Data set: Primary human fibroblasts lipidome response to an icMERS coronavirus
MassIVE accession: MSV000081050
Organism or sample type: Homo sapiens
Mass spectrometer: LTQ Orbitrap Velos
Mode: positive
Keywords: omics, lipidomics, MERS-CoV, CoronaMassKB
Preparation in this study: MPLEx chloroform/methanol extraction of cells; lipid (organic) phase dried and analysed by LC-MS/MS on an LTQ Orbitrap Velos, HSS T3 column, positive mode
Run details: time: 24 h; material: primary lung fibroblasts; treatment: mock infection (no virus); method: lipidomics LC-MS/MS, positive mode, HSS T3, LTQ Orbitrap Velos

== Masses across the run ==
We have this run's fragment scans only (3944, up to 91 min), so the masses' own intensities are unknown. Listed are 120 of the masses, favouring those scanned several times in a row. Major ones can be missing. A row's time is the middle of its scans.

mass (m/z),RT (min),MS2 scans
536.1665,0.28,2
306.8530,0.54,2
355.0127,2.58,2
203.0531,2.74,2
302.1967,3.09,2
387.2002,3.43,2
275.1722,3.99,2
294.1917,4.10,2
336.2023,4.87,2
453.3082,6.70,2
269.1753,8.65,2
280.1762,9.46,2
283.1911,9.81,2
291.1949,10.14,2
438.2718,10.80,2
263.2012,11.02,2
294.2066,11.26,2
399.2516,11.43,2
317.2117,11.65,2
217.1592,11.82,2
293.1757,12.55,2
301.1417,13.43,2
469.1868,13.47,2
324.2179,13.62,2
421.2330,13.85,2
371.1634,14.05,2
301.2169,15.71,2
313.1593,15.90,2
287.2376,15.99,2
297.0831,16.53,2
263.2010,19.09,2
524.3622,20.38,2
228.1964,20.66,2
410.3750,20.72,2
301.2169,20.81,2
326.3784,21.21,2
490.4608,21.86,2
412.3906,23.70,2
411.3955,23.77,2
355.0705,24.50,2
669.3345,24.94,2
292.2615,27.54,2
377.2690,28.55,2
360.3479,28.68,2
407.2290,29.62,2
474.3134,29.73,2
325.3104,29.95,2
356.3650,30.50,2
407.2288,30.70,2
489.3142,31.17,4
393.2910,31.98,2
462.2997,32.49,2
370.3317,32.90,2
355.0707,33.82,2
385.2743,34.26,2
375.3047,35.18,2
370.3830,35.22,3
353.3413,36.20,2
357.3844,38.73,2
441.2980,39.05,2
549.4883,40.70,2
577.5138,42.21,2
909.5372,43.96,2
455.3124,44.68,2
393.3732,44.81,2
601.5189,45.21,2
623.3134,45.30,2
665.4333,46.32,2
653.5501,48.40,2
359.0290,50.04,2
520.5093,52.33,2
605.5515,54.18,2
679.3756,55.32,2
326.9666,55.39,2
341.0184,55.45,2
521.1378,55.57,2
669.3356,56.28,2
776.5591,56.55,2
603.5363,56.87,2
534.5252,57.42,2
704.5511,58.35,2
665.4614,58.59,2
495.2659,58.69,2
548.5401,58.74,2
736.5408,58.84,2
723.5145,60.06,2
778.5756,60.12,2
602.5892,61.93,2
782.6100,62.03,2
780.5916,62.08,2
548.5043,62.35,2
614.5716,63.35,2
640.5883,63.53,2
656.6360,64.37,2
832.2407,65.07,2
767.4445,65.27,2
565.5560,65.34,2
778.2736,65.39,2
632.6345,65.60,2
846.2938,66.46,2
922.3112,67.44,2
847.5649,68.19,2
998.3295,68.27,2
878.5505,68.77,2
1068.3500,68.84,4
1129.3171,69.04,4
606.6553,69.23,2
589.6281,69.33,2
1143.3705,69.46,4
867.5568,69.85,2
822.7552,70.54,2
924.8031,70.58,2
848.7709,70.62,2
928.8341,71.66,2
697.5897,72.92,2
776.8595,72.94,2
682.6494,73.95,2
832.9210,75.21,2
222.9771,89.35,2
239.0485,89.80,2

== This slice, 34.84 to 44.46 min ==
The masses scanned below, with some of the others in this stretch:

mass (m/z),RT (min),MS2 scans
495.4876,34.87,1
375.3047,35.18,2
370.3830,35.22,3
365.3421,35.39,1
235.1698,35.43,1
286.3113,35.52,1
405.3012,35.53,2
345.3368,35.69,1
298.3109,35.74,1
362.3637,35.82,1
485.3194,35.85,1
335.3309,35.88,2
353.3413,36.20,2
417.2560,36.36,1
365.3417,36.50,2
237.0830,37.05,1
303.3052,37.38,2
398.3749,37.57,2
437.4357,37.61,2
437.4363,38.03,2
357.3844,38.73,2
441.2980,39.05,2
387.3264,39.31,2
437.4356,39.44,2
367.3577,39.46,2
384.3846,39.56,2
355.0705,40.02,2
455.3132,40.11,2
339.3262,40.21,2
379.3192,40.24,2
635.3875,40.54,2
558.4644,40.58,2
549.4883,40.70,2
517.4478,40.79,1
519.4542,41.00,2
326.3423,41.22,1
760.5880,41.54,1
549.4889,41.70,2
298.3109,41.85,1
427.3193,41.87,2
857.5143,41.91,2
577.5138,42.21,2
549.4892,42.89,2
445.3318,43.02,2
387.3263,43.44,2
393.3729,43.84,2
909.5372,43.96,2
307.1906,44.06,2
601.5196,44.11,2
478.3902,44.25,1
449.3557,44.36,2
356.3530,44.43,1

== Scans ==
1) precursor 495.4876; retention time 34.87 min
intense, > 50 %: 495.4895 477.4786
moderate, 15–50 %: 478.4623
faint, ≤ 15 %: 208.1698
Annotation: Likely formula C31H62N2O2 ([M+H]+, ion C31H63N2O2+).
Fragment ions: 208.1698 = C13H22NO+; 477.4786 = C31H61N2O+ (H2O lost); 478.4623 = C31H60NO2+ (NH3 lost); 495.4895 = C31H63N2O2+ (precursor)

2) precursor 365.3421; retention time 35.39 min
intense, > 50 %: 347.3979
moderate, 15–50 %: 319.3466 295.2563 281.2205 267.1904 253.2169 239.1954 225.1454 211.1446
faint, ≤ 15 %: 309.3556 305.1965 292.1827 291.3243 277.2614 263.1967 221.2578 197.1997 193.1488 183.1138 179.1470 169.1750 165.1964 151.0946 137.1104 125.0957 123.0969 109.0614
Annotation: Ion formula C24H45O2+; adduct and structure open. A better scan would help confirm this. Much of the strong signal is not assigned to this ion.

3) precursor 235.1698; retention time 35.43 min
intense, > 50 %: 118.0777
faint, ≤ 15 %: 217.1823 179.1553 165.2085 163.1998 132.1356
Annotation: Likely formula C15H22O2 ([M+H]+, ion C15H23O2+).
Fragment ions: 118.0777 = C9H10+•
Candidates for C15H22O2 [M+H]+, with the chance of each: CC(C)=CC(=O)C=C(C)C1(O)CC=C(C)CC1: 0.10; something else: 0.90

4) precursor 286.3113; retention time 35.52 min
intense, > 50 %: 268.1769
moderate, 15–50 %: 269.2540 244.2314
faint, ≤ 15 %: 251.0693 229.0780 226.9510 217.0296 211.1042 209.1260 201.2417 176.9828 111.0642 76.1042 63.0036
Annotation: Ion formula probably C18H40NO+. A better scan would help confirm this. Much of the strong signal is not assigned to this ion.

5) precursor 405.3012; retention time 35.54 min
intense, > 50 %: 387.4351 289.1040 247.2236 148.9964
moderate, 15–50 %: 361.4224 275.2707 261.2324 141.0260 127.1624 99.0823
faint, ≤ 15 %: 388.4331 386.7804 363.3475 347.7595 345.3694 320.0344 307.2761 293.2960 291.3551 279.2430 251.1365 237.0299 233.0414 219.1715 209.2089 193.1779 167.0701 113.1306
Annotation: Ion formula probably C25H41O4+. A better scan would help confirm this. Much of the strong signal is not assigned to this ion.

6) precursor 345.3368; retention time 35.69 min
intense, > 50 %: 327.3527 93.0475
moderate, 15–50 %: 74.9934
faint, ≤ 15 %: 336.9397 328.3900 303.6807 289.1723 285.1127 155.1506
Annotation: Ion formula probably C21H45O3+. Much of the strong signal is not assigned to this ion.

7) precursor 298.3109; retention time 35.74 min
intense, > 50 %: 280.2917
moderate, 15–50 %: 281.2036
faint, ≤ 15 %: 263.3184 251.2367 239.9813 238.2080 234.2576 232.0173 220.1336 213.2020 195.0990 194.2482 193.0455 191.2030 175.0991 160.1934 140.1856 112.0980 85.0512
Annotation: Ion formula probably C19H40NO+. Much of the strong signal is not assigned to this ion.

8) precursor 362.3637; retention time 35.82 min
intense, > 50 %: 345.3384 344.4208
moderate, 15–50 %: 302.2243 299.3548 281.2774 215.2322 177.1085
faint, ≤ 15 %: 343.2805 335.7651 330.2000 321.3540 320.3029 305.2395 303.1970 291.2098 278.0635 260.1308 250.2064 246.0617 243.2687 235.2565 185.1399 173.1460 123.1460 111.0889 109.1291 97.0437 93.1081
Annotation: Ion formula probably C21H48NO3+. Much of the strong signal is not assigned to this ion.

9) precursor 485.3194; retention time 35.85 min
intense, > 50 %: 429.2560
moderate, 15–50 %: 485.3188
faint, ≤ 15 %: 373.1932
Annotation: Ion formula probably C30H46O3P+. Class: Benzene and substituted derivatives.
Fragment ions: 373.1932 = C22H30O3P+; 429.2560 = C26H38O3P+ (C4H8 lost); 485.3188 = C30H46O3P+ (precursor)

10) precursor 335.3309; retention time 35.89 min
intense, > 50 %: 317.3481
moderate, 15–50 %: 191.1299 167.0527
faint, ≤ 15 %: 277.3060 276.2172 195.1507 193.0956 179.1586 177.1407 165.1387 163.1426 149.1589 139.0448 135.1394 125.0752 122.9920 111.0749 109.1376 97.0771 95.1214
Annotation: Ion formula C23H43O+; adduct and structure open. A better scan would help confirm this. Much of the strong signal is not assigned to this ion.

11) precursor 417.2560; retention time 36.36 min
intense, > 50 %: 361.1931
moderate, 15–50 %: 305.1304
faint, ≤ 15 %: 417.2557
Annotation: Likely formula C25H37O3P ([M+H]+, ion C25H38O3P+). Class: Benzene and substituted derivatives. A better scan would help confirm this.
Fragment ions: 305.1304 = C17H22O3P+; 361.1931 = C21H30O3P+ (C4H8 lost); 417.2557 = C25H38O3P+ (precursor)
Candidates for C25H37O3P [M+H]+, with the chance of each: CC(C)(C)c1ccc(OP(C)(=O)Oc2ccc(C(C)(C)C)cc2C(C)(C)C)cc1 (in silico): 0.06; Cc1ccc(OP(O)Oc2ccc(C(C)(C)C)cc2C(C)(C)C)c(C(C)(C)C)c1: 0.04; Cc1cc(C(C)(C)C)ccc1OP(O)Oc1ccc(C(C)(C)C)cc1C(C)(C)C: 0.03; something else: 0.87

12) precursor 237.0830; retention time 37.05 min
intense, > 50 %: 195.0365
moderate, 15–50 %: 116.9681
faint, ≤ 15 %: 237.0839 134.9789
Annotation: Reads as inorganic or metal-containing ion.

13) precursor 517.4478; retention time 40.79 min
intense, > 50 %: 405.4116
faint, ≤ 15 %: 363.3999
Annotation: Tentative formulas, best first: C30H61O6+ 0.53; C31H57N4O2+ 0.17. Top candidate: [M+H]+ of C30H60O6. If C30H61O6+: fragment formulas: 405.4116 C28H53O+, 363.3999 C26H51+.

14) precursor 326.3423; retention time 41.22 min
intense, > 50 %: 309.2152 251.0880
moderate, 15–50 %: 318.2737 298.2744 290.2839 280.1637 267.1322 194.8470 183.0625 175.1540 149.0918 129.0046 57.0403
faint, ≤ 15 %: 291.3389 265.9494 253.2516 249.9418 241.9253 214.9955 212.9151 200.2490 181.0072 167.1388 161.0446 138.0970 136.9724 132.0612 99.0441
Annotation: By mass alone: 99.0441 C5H7O2+.

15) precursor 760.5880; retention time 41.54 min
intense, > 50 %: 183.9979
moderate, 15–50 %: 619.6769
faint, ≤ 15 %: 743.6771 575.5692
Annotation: Ion formula C42H83NO8P+; adduct and structure open. A better scan would help confirm this. Much of the strong signal is not assigned to this ion.

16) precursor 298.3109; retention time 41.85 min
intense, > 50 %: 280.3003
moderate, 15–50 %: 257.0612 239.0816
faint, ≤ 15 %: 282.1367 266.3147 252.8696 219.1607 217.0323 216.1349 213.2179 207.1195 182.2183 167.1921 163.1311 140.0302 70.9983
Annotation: Ion formula C19H40NO+; adduct and structure open.
Fragment ions: 280.3003 = C19H38N+ (H2O lost)

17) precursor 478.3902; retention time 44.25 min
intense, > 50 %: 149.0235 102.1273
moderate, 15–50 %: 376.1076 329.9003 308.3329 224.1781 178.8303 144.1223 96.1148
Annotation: Ion formula C29H52NO4+; adduct and structure open. Class: Benzene and substituted derivatives.
Fragment ions: 149.0235 = C8H5O3+; 308.3329 = C21H42N+

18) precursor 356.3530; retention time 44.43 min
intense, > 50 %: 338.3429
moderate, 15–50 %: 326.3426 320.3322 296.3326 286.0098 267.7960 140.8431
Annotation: Ion formula C22H46NO2+; adduct and structure open.
Fragment ions: 296.3326 = C20H42N+ (C2H4O2 lost); 320.3322 = C22H42N+ (2 H2O lost); 326.3426 = C21H44NO+ (CH2O lost); 338.3429 = C22H44NO+ (H2O lost)
Candidates for C22H45NO2 [M+H]+, with the chance of each: 6-(hexadecylamino)hexanoic acid, CCCCCCCCCCCCCCCCNCCCCCC(=O)O: 0.12; something else: 0.88

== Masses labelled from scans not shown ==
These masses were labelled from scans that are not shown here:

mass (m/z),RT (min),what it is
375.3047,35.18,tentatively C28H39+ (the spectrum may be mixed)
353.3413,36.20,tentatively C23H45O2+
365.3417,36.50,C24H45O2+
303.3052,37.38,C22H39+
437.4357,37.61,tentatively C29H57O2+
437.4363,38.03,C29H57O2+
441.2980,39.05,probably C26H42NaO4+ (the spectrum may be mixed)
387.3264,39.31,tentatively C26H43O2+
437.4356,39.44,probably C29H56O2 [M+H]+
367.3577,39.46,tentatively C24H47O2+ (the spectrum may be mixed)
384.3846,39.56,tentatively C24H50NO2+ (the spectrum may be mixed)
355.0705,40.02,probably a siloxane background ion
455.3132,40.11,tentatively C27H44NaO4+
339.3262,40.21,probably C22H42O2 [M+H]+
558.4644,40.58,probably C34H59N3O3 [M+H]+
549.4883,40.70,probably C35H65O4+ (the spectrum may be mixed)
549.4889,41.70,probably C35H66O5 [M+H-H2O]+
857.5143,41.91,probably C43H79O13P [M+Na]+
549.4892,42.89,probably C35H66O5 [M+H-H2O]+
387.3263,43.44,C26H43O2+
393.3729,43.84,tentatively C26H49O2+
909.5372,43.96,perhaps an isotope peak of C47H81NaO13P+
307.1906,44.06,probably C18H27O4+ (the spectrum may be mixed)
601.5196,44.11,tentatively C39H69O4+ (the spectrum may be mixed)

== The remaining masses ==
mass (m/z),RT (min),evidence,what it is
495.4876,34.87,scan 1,probably C31H62N2O2 [M+H]+
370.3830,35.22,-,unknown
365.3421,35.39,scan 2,probably C24H45O2+ (the spectrum may be mixed)
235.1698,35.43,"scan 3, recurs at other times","probably C15H22O2 [M+H]+ (perhaps background, or a peak's tail)"
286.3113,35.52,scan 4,tentatively C18H40NO+ (the spectrum may be mixed)
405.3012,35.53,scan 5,tentatively C25H41O4+ (the spectrum may be mixed)
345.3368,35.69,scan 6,tentatively C21H45O3+ (the spectrum may be mixed)
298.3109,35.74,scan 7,tentatively C19H40NO+ (the spectrum may be mixed)
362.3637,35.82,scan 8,tentatively C21H48NO3+ (the spectrum may be mixed)
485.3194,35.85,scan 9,tentatively C30H46O3P+
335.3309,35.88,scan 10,probably C23H43O+ (the spectrum may be mixed)
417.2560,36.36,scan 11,probably C25H37O3P [M+H]+
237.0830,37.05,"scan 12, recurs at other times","probably an inorganic or metal-containing ion (perhaps background, or a peak's tail)"
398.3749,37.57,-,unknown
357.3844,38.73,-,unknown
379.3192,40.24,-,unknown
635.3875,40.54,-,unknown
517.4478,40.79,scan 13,unknown
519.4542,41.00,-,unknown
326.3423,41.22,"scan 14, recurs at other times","unknown (perhaps background, or a peak's tail)"
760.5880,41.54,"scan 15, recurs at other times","probably C42H83NO8P+ (the spectrum may be mixed) (perhaps background, or a peak's tail)"
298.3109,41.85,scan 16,C19H40NO+
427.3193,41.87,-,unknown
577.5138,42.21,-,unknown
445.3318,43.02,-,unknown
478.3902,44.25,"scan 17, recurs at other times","C29H52NO4+ (perhaps background, or a peak's tail)"
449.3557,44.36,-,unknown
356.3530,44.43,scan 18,C22H46NO2+